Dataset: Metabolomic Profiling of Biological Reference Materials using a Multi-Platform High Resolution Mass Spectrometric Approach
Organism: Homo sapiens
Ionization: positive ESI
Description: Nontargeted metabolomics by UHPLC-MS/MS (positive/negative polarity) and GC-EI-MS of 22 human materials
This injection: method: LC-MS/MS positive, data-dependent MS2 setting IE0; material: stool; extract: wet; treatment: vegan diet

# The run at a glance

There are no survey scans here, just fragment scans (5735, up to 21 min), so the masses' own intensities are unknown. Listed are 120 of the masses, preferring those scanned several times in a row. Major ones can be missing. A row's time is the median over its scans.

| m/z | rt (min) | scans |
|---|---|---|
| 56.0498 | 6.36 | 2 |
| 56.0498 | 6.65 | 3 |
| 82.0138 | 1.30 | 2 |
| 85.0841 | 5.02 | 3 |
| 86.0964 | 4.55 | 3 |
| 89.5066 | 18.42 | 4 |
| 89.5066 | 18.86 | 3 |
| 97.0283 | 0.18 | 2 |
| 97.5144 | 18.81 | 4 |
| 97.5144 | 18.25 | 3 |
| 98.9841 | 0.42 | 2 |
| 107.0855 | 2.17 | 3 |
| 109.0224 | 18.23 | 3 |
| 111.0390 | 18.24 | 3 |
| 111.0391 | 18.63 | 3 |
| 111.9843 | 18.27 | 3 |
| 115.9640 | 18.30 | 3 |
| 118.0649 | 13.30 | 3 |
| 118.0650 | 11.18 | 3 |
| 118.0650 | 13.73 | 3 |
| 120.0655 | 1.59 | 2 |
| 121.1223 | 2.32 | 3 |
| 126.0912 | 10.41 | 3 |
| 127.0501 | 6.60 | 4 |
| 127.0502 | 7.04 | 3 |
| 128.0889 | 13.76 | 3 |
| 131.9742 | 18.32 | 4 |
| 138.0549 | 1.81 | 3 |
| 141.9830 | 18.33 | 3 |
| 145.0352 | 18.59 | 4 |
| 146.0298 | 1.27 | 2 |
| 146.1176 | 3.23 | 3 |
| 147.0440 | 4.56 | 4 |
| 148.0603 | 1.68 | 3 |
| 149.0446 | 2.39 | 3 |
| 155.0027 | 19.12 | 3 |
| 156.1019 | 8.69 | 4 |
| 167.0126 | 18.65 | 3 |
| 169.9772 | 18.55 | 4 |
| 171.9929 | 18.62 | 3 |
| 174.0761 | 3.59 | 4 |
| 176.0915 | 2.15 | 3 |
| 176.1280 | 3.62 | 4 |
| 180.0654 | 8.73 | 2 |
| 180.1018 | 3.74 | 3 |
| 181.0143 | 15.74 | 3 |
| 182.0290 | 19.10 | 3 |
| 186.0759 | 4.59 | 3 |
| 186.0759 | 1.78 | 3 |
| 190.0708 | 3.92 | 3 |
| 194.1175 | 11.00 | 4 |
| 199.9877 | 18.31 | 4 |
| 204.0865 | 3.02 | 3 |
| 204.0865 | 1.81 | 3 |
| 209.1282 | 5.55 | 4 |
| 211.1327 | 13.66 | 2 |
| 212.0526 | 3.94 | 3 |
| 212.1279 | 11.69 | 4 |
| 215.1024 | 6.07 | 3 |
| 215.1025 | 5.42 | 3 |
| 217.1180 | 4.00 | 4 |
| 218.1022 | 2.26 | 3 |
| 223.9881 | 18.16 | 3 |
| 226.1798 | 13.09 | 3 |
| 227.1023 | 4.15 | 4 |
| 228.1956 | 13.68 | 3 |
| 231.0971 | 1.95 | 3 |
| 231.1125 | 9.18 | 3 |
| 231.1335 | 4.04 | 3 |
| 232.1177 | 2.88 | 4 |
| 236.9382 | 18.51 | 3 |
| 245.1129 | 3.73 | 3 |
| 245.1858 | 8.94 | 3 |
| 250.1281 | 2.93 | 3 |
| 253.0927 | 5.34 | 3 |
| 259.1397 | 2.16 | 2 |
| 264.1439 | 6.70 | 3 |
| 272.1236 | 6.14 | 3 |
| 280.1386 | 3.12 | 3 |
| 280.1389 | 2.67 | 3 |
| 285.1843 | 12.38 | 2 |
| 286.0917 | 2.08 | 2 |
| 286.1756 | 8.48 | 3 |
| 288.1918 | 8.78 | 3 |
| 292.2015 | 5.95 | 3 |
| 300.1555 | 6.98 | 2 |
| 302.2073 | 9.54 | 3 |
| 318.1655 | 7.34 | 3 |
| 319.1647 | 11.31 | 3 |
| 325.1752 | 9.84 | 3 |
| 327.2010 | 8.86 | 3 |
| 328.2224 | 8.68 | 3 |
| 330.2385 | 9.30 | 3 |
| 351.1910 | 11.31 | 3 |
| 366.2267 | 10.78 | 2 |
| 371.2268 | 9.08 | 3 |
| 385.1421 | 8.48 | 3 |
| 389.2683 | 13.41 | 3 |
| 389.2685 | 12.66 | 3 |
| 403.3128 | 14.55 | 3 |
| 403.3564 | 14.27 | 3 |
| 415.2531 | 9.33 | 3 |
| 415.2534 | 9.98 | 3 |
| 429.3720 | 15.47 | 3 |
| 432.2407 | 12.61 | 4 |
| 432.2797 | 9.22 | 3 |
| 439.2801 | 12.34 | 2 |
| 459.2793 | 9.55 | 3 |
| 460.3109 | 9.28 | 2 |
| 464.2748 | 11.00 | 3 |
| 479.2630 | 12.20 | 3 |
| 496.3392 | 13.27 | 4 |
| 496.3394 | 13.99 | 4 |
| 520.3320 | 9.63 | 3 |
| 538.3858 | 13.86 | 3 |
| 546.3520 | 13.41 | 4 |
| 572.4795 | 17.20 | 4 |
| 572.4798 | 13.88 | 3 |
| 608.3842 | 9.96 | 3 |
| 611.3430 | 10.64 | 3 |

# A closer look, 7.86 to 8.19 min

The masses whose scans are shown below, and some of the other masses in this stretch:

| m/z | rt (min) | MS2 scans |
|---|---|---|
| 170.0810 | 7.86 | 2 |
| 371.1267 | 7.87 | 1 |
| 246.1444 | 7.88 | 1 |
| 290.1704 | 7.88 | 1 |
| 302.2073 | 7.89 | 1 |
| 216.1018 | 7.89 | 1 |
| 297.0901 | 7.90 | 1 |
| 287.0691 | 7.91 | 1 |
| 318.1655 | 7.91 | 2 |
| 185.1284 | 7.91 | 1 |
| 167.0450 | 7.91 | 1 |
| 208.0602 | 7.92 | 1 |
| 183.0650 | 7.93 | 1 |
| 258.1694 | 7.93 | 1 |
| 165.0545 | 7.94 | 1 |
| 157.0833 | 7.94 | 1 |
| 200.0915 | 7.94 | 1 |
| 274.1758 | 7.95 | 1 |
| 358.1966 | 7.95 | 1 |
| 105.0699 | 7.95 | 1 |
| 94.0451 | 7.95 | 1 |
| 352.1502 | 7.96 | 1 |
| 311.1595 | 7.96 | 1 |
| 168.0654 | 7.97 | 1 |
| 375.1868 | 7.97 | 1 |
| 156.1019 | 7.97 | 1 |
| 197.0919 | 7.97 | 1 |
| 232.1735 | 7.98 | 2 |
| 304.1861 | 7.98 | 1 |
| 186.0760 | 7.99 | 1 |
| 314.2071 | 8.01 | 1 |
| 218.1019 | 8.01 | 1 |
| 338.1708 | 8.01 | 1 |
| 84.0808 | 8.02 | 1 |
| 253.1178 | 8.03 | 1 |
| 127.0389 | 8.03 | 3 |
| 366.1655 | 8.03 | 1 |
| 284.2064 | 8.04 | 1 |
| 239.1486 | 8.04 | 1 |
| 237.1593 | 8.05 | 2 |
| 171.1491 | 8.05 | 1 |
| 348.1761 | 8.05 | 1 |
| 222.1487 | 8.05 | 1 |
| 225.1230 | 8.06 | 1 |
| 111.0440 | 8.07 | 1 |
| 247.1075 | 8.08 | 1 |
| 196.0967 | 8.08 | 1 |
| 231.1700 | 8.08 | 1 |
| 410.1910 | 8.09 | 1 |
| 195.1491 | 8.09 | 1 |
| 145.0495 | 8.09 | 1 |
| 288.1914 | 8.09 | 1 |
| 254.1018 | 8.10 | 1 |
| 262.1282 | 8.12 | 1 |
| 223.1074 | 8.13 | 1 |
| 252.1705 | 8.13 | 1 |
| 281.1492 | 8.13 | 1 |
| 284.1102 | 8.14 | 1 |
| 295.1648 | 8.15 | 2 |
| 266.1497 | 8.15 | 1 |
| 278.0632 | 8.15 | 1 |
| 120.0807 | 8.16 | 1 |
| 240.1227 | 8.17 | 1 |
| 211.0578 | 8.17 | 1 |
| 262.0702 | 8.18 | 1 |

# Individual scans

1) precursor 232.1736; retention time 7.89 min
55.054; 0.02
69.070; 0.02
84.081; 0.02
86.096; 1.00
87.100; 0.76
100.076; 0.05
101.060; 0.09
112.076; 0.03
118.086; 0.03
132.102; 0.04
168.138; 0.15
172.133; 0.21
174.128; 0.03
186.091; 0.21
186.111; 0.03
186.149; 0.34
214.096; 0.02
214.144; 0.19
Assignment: [M+H]+ of C11H22N2O3; a weak lead is H-Ile-Val-OH, CCC(C)C(N)C(=O)NC(C(=O)O)C(C)C or something close to it. Estimated probability 0.54. Class: Carboxylic acids and derivatives. What was isolated is the M+1 isotope of that ion.

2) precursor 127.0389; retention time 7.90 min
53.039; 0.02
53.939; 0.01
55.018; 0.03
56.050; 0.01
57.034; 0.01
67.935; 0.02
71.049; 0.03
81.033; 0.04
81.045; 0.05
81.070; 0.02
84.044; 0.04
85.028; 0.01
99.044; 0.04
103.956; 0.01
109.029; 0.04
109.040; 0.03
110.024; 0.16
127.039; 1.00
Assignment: The ion is C6H7O3+.

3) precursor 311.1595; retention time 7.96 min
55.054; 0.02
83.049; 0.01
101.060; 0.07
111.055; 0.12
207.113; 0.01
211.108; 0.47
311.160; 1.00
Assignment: Tentative composition C15H23N2O5+. This ion alone may not settle the call. Estimated probability 0.66.
Assigned peaks:
311.160: C15H23N2O5+ precursor
211.108: C10H15N2O3+ (C5H8O2 lost)
111.055: C5H7N2O+
101.060: C5H9O2+

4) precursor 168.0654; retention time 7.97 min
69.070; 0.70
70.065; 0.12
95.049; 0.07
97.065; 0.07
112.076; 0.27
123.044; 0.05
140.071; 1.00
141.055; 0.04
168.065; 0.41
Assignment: The ion is C8H10NO3+. Estimated probability 0.99.
Assigned peaks:
168.065: C8H10NO3+ precursor
140.071: C7H10NO2+ (CO lost)
123.044: C7H7O2+ (CH3NO lost)
112.076: C6H10NO+ (C2O2 lost)
97.065: C6H9O+ (C2HNO2 lost)
95.049: C6H7O+ (C2H3NO2 lost)
70.065: C4H8N+ (C4H2O3 lost)
69.070: C5H9+ (C3HNO3 lost)

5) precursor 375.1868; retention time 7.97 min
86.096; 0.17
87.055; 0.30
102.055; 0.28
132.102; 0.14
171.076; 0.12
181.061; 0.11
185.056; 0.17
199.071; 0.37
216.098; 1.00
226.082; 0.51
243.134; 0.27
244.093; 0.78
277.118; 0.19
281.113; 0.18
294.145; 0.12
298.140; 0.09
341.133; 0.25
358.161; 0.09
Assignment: [M+H]+ of C15H26N4O7; a weak lead is Asn-Glu-Ile, CCC(C)C(NC(=O)C(CCC(=O)O)NC(=O)C(N)CC(N)=O)C(=O)O or something close to it. Estimated probability 0.51.
Assigned peaks:
358.161: C15H24N3O7+ (NH3 lost)
298.140: C13H20N3O5+ (C2H7NO2 lost)
294.145: C14H20N3O4+
281.113: C13H17N2O5+
277.118: C14H17N2O4+
244.093: C9H14N3O5+ (C6H13NO2 lost)
243.134: C11H19N2O4+ (C4H8N2O3 lost)
226.082: C9H12N3O4+ (C6H15NO3 lost)
216.098: C8H14N3O4+ (C7H13NO3 lost)
199.071: C8H11N2O4+ (C7H16N2O3 lost)
185.056: C7H9N2O4+ (C8H18N2O3 lost)
181.061: C8H9N2O3+ (C7H18N2O4 lost)
171.076: C7H11N2O3+
132.102: C6H14NO2+
102.055: C4H8NO2+
87.055: C3H7N2O+
86.096: C5H12N+
Possible structures for C15H26N4O7 [M+H]+ (probability):
Asn-Glu-Ile, CCC(C)C(NC(=O)C(CCC(=O)O)NC(=O)C(N)CC(N)=O)C(=O)O 33%
Asn-Glu-Leu, CC(C)CC(NC(=O)C(CCC(=O)O)NC(=O)C(N)CC(N)=O)C(=O)O 3%
not listed 64%

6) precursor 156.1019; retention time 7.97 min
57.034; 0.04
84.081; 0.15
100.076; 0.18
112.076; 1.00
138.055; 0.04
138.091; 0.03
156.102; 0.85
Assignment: The ion is C8H14NO2+. Estimated probability 0.99.
Assigned peaks:
156.102: C8H14NO2+ precursor
112.076: C6H10NO+ (C2H4O lost)
100.076: C5H10NO+ (C3H4O lost)
84.081: C5H10N+ (C3H4O2 lost)

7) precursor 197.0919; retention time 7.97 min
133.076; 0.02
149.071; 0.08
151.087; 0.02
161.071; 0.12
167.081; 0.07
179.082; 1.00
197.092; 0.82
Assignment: The ion is C9H13N2O3+. Estimated probability 1.00.
Assigned peaks:
197.092: C9H13N2O3+ precursor
179.082: C9H11N2O2+ (H2O lost)
167.081: C8H11N2O2+ (CH2O lost)
161.071: C9H9N2O+ (2 H2O lost)
149.071: C8H9N2O+ (CH4O2 lost)

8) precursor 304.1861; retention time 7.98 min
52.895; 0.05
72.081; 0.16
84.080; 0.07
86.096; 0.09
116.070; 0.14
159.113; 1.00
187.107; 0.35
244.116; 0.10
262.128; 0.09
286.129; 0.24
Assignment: C13H26N3O5+; most likely C13H25N3O5 as [M+H]+. No structure assigned. Estimated probability 0.97.
Assigned peaks:
187.107: C8H15N2O3+ (C5H11NO2 lost)
159.113: C7H15N2O2+ (C6H11NO3 lost)
116.070: C5H10NO2+ (C8H16N2O3 lost)
86.096: C5H12N+
84.080: C5H10N+
72.081: C4H10N+
Possible structures for C13H25N3O5 [M+H]+ (probability):
Ser-Val-Val, CC(C)C(NC(=O)C(NC(=O)C(N)CO)C(C)C)C(=O)O 48%
Val-Ser-Val, CC(C)C(N)C(=O)NC(CO)C(=O)NC(C(=O)O)C(C)C 3%
not listed 49%

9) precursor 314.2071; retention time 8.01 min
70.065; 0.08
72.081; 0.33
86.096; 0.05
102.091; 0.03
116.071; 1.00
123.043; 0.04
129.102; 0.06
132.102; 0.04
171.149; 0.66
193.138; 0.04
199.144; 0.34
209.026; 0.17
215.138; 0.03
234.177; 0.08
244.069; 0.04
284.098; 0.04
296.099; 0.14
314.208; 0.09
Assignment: [M+H]+ of C15H27N3O4; a weak lead is Val-Val-Pro, CC(C)C(N)C(=O)NC(C(=O)N1CCCC1C(=O)O)C(C)C or something close to it. Estimated probability 0.58. Class: Carboxylic acids and derivatives.
Assigned peaks:
314.208: C15H28N3O4+ precursor
199.144: C10H19N2O2+ (C5H9NO2 lost)
171.149: C9H19N2O+ (C6H9NO3 lost)
129.102: C6H13N2O+ (C9H15NO3 lost)
123.043: C7H7O2+ (C8H21N3O2 lost)
116.071: C5H10NO2+ (C10H18N2O2 lost)
86.096: C5H12N+
72.081: C4H10N+
70.065: C4H8N+

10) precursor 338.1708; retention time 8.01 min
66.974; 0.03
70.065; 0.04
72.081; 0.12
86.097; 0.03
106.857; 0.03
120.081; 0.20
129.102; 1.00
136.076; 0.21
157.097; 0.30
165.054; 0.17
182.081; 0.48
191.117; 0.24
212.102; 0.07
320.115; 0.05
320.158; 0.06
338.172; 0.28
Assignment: C16H24N3O5+; most likely C16H23N3O5 as [M+H]+. No structure assigned. Estimated probability 0.97.
Assigned peaks:
338.172: C16H24N3O5+ precursor
212.102: C9H14N3O3+ (C7H10O2 lost)
191.117: C11H15N2O+ (C5H9NO4 lost)
182.081: C9H12NO3+ (C7H12N2O2 lost)
165.054: C9H9O3+ (C7H15N3O2 lost)
157.097: C7H13N2O2+ (C9H11NO3 lost)
136.076: C8H10NO+
129.102: C6H13N2O+
120.081: C8H10N+
72.081: C4H10N+
70.065: C4H8N+
Possible structures for C16H23N3O5 [M+H]+ (probability):
Gly-Val-Tyr, CC(C)C(NC(=O)CN)C(=O)NC(Cc1ccc(O)cc1)C(=O)O 8%
Val-Gly-Tyr, CC(C)C(N)C(=O)NCC(=O)NC(Cc1ccc(O)cc1)C(=O)O 6%
not listed 86%

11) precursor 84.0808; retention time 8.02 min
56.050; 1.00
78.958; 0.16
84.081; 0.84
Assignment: C5H10N+; most likely C5H9N as [M+H]+. No structure assigned. This scan alone may not settle the call. Estimated probability 0.91.
Assigned peaks:
84.081: C5H10N+ precursor
56.050: C3H6N+ (C2H4 lost)
Possible structures for C5H9N [M+H]+ (probability):
Pentanenitrile, CCCCC#N 29%
2-Methylbutyronitrile, CCC(C)C#N 5%
1-methyl-1-azaspiro[2.2]pentane, CN1CC12CC2 3%
not listed 63%

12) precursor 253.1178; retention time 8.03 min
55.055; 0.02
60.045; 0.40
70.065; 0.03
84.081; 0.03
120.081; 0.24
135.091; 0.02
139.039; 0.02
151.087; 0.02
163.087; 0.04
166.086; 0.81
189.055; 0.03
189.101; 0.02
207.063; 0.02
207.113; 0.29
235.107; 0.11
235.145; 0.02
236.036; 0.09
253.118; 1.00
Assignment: Formula C12H16N2O4, ion [M+H]+. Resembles Ser-phe (NC(CO)C(=O)NC(Cc1ccccc1)C(=O)O) but not peak for peak; possibly an isomer. Compound class: Carboxylic acids and derivatives.
Assigned peaks:
253.118: C12H17N2O4+ precursor
235.107: C12H15N2O3+ (H2O lost)
207.113: C11H15N2O2+ (CH2O2 lost)
166.086: C9H12NO2+ (C3H5NO2 lost)
120.081: C8H10N+ (C4H7NO4 lost)
84.081: C5H10N+ (C7H7NO4 lost)
70.065: C4H8N+ (C8H9NO4 lost)
60.045: C2H6NO+ (C10H11NO3 lost)

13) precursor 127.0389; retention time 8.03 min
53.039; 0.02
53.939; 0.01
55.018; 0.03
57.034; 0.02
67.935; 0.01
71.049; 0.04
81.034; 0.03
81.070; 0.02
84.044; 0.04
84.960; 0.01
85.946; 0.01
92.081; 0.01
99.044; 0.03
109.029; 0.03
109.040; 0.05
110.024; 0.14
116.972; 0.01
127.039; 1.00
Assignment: The ion is C6H7O3+.

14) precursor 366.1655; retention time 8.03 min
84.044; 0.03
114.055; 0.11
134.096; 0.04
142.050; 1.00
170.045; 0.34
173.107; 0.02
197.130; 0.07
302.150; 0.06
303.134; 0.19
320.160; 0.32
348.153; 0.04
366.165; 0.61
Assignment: Tentative composition C17H24N3O6+. This scan alone may not settle the call. Estimated probability 0.72.
Assigned peaks:
366.165: C17H24N3O6+ precursor
320.160: C16H22N3O4+ (CH2O2 lost)
303.134: C16H19N2O4+ (CH5NO2 lost)
302.150: C16H20N3O3+ (CH2O2 + H2O lost)
170.045: C7H8NO4+ (C10H16N2O2 lost)
142.050: C6H8NO3+
114.055: C5H8NO2+
Possible structures for C17H23N3O6 [M+H]+ (probability):
Ala-Phe-Glu, CC(N)C(=O)NC(Cc1ccccc1)C(=O)NC(CCC(=O)O)C(=O)O 8%
Phe-Ala-Glu, CC(NC(=O)C(N)Cc1ccccc1)C(=O)NC(CCC(=O)O)C(=O)O 4%
not listed 88%

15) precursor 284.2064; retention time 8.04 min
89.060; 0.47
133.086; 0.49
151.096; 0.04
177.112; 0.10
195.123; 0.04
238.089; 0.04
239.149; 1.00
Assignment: [M+NH4]+ of C12H26O6; best candidate, uncertain: 3,6,9,12,15-Pentaoxaheptadecan-1-ol, CCOCCOCCOCCOCCOCCO. Estimated probability 0.54. Class: Organooxygen compounds.
Assigned peaks:
239.149: C10H23O6+ (C2H7N lost)
133.086: C6H13O3+
89.060: C4H9O2+
Possible structures for C12H26O6 [M+NH4]+ (probability):
3,6,9,12,15-Pentaoxaheptadecan-1-ol, CCOCCOCCOCCOCCOCCO 54%
not listed 46%

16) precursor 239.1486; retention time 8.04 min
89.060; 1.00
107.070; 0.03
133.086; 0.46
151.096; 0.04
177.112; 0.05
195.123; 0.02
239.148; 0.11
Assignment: The ion is C10H23O6+. Estimated probability 1.00. Class: Organooxygen compounds. Possibly formed in the source.
Assigned peaks:
239.148: C10H23O6+ precursor
177.112: C8H17O4+ (C2H6O2 lost)
151.096: C6H15O4+ (C4H8O2 lost)
133.086: C6H13O3+ (C4H10O3 lost)
89.060: C4H9O2+ (C6H14O4 lost)

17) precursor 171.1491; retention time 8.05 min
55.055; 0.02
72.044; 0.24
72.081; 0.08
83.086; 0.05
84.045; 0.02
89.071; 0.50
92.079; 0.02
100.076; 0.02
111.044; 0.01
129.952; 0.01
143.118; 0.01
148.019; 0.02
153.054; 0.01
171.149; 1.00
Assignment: C9H19N2O+; most likely C9H18N2O as [M+H]+. No structure assigned. Estimated probability 0.87.
Assigned peaks:
171.149: C9H19N2O+ precursor
89.071: C3H9N2O+ (C6H10 lost)
83.086: C6H11+ (C3H8N2O lost)
72.081: C4H10N+ (C5H9NO lost)
72.044: C3H6NO+ (C6H13N lost)
55.055: C4H7+ (C5H12N2O lost)
Possible structures for C9H18N2O [M+H]+ (probability):
3-Cyclohexyl-1,1-dimethylurea, CN(C)C(=O)NC1CCCCC1 27%
not listed 73%

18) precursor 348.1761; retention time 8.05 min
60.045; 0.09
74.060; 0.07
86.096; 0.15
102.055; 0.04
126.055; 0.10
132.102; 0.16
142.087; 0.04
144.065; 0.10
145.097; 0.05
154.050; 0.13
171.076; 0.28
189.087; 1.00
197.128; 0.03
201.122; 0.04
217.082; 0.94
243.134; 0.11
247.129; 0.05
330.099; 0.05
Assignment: C14H26N3O7+; most likely C14H25N3O7 as [M+H]+. No structure assigned. Estimated probability 0.97.
Assigned peaks:
247.129: C10H19N2O5+ (C4H7NO2 lost)
243.134: C11H19N2O4+ (C3H7NO3 lost)
217.082: C8H13N2O5+ (C6H13NO2 lost)
201.122: C9H17N2O3+ (C5H9NO4 lost)
189.087: C7H13N2O4+ (C7H13NO3 lost)
171.076: C7H11N2O3+ (C7H15NO4 lost)
154.050: C7H8NO3+ (C7H18N2O4 lost)
145.097: C6H13N2O2+
144.065: C6H10NO3+
142.087: C7H12NO2+
132.102: C6H14NO2+
126.055: C6H8NO2+
102.055: C4H8NO2+
86.096: C5H12N+
74.060: C3H8NO+
60.045: C2H6NO+
Possible structures for C14H25N3O7 [M+H]+ (probability):
Ser-Glu-Leu, CC(C)CC(NC(=O)C(CCC(=O)O)NC(=O)C(N)CO)C(=O)O 24%
Ser-Glu-Ile, CCC(C)C(NC(=O)C(CCC(=O)O)NC(=O)C(N)CO)C(=O)O 7%
not listed 69%

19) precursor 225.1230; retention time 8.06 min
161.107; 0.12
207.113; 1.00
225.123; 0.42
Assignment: C11H17N2O3+; most likely C11H16N2O3 as [M+H]+. No structure assigned. This scan alone may not settle the call. Estimated probability 0.84.
Assigned peaks:
225.123: C11H17N2O3+ precursor
207.113: C11H15N2O2+ (H2O lost)
161.107: C10H13N2+ (CH2O2 + H2O lost)

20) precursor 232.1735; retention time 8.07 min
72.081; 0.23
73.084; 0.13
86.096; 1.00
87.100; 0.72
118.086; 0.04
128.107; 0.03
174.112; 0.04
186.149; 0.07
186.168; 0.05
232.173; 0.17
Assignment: [M+H]+ of C11H22N2O3; a weak lead is ValylIsoleucine, CCC(C)C(NC(=O)C(N)C(C)C)C(=O)O or something close to it. Estimated probability 0.51. Class: Carboxylic acids and derivatives. What was isolated is the M+1 isotope of that ion.

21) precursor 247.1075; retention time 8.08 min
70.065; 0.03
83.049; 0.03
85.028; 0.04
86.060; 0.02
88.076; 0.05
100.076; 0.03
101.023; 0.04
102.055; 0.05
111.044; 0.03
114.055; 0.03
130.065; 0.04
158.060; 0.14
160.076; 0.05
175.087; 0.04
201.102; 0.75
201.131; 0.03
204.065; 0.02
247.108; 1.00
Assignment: C13H15N2O3+; most likely C13H14N2O3 as [M+H]+. No structure assigned. Estimated probability 0.83.
Assigned peaks:
247.108: C13H15N2O3+ precursor
201.102: C12H13N2O+ (CH2O2 lost)
175.087: C10H11N2O+ (C3H4O2 lost)
160.076: C10H10NO+ (C3H5NO2 lost)
158.060: C10H8NO+ (C3H7NO2 lost)
130.065: C9H8N+ (C4H7NO3 lost)
114.055: C5H8NO2+ (C8H7NO lost)
111.044: C6H7O2+ (C7H8N2O lost)
102.055: C4H8NO2+ (C9H7NO lost)
101.023: C4H5O3+ (C9H10N2 lost)
88.076: C4H10NO+ (C9H5NO2 lost)
85.028: C4H5O2+ (C9H10N2O lost)
83.049: C5H7O+ (C8H8N2O2 lost)

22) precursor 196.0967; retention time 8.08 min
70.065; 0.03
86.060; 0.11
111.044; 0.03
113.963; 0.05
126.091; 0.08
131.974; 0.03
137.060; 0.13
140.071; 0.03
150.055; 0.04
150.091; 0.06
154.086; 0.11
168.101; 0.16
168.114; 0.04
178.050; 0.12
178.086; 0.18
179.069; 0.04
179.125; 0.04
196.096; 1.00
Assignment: The ion is C10H14NO3+. Estimated probability 1.00.
Assigned peaks:
196.096: C10H14NO3+ precursor
179.069: C10H11O3+ (NH3 lost)
178.086: C10H12NO2+ (H2O lost)
168.101: C9H14NO2+ (CO lost)
154.086: C8H12NO2+ (C2H2O lost)
150.091: C9H12NO+ (CH2O2 lost)
150.055: C8H8NO2+ (C2H6O lost)
140.071: C7H10NO2+ (C3H4O lost)
137.060: C8H9O2+ (C2H5NO lost)
126.091: C7H12NO+ (C3H2O2 lost)
111.044: C6H7O2+ (C4H7NO lost)
86.060: C4H8NO+ (C6H6O2 lost)
70.065: C4H8N+ (C6H6O3 lost)
Possible structures for C10H13NO3 [M+H]+ (probability):
N-Acetyldopamine, CC(=O)NCCc1ccc(O)c(O)c1 36%
not listed 64%

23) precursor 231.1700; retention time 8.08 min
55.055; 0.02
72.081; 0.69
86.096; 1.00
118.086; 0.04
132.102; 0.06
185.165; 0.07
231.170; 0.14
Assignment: [M+H]+ of C11H22N2O3; a weak lead is ValylIsoleucine, CCC(C)C(NC(=O)C(N)C(C)C)C(=O)O or something close to it. Estimated probability 0.55. Class: Carboxylic acids and derivatives.
Assigned peaks:
231.170: C11H23N2O3+ precursor
185.165: C10H21N2O+ (CH2O2 lost)
132.102: C6H14NO2+ (C5H9NO lost)
86.096: C5H12N+ (C6H11NO3 lost)
72.081: C4H10N+ (C7H13NO3 lost)

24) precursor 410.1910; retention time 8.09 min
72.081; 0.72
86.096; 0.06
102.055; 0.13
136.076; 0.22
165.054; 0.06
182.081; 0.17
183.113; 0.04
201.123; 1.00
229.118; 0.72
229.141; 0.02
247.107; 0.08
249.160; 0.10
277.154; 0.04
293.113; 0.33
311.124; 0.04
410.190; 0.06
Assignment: C19H28N3O7+; most likely C19H27N3O7 as [M+H]+. No structure assigned. Estimated probability 0.99. Class: Polypeptides.
Assigned peaks:
410.190: C19H28N3O7+ precursor
311.124: C14H19N2O6+ (C5H9NO lost)
293.113: C14H17N2O5+ (C5H11NO2 lost)
277.154: C15H21N2O3+ (C4H7NO4 lost)
249.160: C14H21N2O2+ (C5H7NO5 lost)
229.118: C10H17N2O4+ (C9H11NO3 lost)
201.123: C9H17N2O3+
183.113: C9H15N2O2+
182.081: C9H12NO3+
165.054: C9H9O3+
136.076: C8H10NO+
102.055: C4H8NO2+
86.096: C5H12N+
72.081: C4H10N+
Possible structures for C19H27N3O7 [M+H]+ (probability):
Val-Glu-Tyr, CC(C)C(N)C(=O)NC(CCC(=O)O)C(=O)NC(Cc1ccc(O)cc1)C(=O)O 44%
Glu-Val-Tyr, CC(C)C(NC(=O)C(N)CCC(=O)O)C(=O)NC(Cc1ccc(O)cc1)C(=O)O 5%
not listed 51%

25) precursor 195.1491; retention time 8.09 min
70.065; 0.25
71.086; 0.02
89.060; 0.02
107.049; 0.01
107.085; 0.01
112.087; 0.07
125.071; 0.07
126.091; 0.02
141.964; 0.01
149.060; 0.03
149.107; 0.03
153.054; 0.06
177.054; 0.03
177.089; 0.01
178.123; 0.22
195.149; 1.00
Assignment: Tentative composition C11H19N2O+. Estimated probability 0.88.
Assigned peaks:
195.149: C11H19N2O+ precursor
178.123: C11H16NO+ (NH3 lost)
149.107: C9H13N2+ (C2H6O lost)
126.091: C7H12NO+ (C4H7N lost)
125.071: C6H9N2O+ (C5H10 lost)
107.085: C8H11+ (C3H8N2O lost)
107.049: C7H7O+ (C4H12N2 lost)
71.086: C5H11+ (C6H8N2O lost)
70.065: C4H8N+ (C7H11NO lost)

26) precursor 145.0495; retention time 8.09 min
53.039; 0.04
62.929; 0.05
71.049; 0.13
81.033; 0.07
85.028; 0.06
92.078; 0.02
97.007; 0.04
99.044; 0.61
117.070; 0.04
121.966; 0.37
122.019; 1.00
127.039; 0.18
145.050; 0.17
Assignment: The ion is C6H9O4+. Much of the strong signal is not assigned to this ion.

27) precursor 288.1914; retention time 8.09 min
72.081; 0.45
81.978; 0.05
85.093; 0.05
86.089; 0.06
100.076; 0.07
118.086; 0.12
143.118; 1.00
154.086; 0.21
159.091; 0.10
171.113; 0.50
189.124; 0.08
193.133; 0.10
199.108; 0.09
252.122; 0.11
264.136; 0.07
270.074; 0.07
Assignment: [M+H]+ of C13H25N3O4; a weak lead is Ala-Val-Val, CC(N)C(=O)NC(C(=O)NC(C(=O)O)C(C)C)C(C)C or something close to it. Estimated probability 0.67. Class: Polypeptides.
Assigned peaks:
199.108: C9H15N2O3+ (C4H11NO lost)
193.133: C11H17N2O+
189.124: C8H17N2O3+ (C5H9NO lost)
171.113: C8H15N2O2+ (C5H11NO2 lost)
159.091: C10H11N2+
154.086: C8H12NO2+ (C5H14N2O2 lost)
143.118: C7H15N2O+ (C6H11NO3 lost)
118.086: C5H12NO2+ (C8H14N2O2 lost)
100.076: C5H10NO+ (C8H16N2O3 lost)
72.081: C4H10N+

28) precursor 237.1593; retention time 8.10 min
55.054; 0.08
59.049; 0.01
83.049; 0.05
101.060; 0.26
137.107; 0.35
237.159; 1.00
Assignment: The ion is C13H21N2O2+. Estimated probability 0.98.
Assigned peaks:
237.159: C13H21N2O2+ precursor
137.107: C8H13N2+ (C5H8O2 lost)
101.060: C5H9O2+ (C8H12N2 lost)
83.049: C5H7O+ (C8H14N2O lost)
55.054: C4H7+ (C9H14N2O2 lost)

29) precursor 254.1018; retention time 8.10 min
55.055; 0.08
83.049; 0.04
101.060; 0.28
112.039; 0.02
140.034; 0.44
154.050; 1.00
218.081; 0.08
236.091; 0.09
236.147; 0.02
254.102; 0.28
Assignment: The ion is C12H16NO5+. Estimated probability 0.99. Class: Pyridines and derivatives.
Assigned peaks:
254.102: C12H16NO5+ precursor
236.091: C12H14NO4+ (H2O lost)
218.081: C12H12NO3+ (2 H2O lost)
154.050: C7H8NO3+ (C5H8O2 lost)
140.034: C6H6NO3+ (C6H10O2 lost)
101.060: C5H9O2+ (C7H7NO3 lost)
83.049: C5H7O+ (C7H9NO4 lost)
55.055: C4H7+ (C8H9NO5 lost)

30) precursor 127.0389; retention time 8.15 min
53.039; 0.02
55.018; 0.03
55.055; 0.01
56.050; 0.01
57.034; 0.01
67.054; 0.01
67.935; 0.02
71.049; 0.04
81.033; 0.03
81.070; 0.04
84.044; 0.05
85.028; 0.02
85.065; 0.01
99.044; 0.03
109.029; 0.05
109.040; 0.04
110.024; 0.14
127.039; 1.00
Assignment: The ion is C6H7O3+.

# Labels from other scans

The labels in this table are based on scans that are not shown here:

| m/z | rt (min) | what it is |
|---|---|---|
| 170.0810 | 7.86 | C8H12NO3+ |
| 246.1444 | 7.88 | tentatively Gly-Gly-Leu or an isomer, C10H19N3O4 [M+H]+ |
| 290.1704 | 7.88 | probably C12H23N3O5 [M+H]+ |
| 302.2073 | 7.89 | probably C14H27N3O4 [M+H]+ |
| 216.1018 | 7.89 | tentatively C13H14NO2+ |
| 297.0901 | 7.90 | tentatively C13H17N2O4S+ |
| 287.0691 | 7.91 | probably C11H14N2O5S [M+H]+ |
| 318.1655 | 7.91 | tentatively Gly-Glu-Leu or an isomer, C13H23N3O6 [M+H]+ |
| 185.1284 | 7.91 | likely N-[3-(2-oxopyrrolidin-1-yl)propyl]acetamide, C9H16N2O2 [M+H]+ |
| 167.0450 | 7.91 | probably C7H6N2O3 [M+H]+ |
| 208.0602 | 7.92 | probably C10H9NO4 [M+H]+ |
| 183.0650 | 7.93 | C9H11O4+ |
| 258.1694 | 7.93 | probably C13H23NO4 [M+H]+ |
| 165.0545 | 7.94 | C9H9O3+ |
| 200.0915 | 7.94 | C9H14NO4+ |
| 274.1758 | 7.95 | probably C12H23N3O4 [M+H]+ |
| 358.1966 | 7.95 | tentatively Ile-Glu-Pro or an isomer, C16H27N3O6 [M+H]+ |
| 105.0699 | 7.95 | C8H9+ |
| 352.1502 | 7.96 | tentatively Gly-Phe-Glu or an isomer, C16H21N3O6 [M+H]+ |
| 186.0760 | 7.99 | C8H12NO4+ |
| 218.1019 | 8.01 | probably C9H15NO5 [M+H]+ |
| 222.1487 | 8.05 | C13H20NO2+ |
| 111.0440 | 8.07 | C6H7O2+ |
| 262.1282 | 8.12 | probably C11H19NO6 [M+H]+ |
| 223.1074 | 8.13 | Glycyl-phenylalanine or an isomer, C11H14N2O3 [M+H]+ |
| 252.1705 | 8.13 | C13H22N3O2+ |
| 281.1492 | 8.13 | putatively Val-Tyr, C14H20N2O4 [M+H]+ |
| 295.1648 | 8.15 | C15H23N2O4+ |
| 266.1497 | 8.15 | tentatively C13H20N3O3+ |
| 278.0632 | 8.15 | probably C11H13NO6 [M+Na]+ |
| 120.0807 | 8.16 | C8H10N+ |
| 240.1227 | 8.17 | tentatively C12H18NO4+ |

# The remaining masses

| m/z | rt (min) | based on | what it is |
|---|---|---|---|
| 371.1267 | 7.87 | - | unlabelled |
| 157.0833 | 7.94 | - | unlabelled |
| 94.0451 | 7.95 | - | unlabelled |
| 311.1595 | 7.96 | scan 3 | tentatively C15H23N2O5+ |
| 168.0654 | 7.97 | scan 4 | C8H10NO3+ |
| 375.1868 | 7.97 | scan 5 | tentatively Asn-Glu-Ile or an isomer, C15H26N4O7 [M+H]+ |
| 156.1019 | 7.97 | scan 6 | C8H14NO2+ |
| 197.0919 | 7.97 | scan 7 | C9H13N2O3+ |
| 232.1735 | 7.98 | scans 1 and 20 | perhaps an isotope peak of C11H23N2O3+ |
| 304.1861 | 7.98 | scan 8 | probably C13H25N3O5 [M+H]+ |
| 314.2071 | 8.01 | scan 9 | tentatively Val-Val-Pro or an isomer, C15H27N3O4 [M+H]+ |
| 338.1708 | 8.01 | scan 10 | probably C16H23N3O5 [M+H]+ |
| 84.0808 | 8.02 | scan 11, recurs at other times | probably C5H9N [M+H]+ (perhaps background, or a peak's tail) |
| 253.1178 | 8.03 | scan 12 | tentatively Ser-phe or an isomer, C12H16N2O4 [M+H]+ |
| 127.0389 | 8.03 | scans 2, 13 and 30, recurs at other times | probably C6H7O3+ (perhaps background, or a peak's tail) |
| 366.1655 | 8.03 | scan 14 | tentatively C17H24N3O6+ |
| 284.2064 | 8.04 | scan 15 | tentatively 3,6,9,12,15-Pentaoxaheptadecan-1-ol, C12H26O6 [M+NH4]+, usually a lab contaminant |
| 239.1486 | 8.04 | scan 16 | C10H23O6+, in a PEG-type series, so probably a contaminant |
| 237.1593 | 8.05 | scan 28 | C13H21N2O2+ |
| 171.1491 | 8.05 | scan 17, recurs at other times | probably C9H18N2O [M+H]+ (perhaps background, or a peak's tail) |
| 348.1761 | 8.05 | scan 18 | probably C14H25N3O7 [M+H]+ |
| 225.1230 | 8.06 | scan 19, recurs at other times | probably C11H16N2O3 [M+H]+ (perhaps background, or a peak's tail) |
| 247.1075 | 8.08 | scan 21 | probably C13H14N2O3 [M+H]+ |
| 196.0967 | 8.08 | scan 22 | C10H14NO3+ |
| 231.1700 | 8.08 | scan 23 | tentatively ValylIsoleucine or an isomer, C11H22N2O3 [M+H]+ |
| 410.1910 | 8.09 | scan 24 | probably C19H27N3O7 [M+H]+ |
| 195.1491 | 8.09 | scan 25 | tentatively C11H19N2O+ |
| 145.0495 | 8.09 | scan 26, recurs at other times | probably C6H9O4+ (the spectrum may be mixed) (perhaps background, or a peak's tail) |
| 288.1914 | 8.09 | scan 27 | tentatively Ala-Val-Val or an isomer, C13H25N3O4 [M+H]+ |
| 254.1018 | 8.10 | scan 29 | C12H16NO5+ |
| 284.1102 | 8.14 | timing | probably [M+Na]+ of the molecule that gives 262.1282 (C11H19NO6) |
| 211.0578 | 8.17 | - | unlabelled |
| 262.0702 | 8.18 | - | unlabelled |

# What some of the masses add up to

- At 8.12 min, 2 masses probably come from one molecule, C11H19NO6: 262.1282 [M+H]+ and 284.1102 [M+Na]+.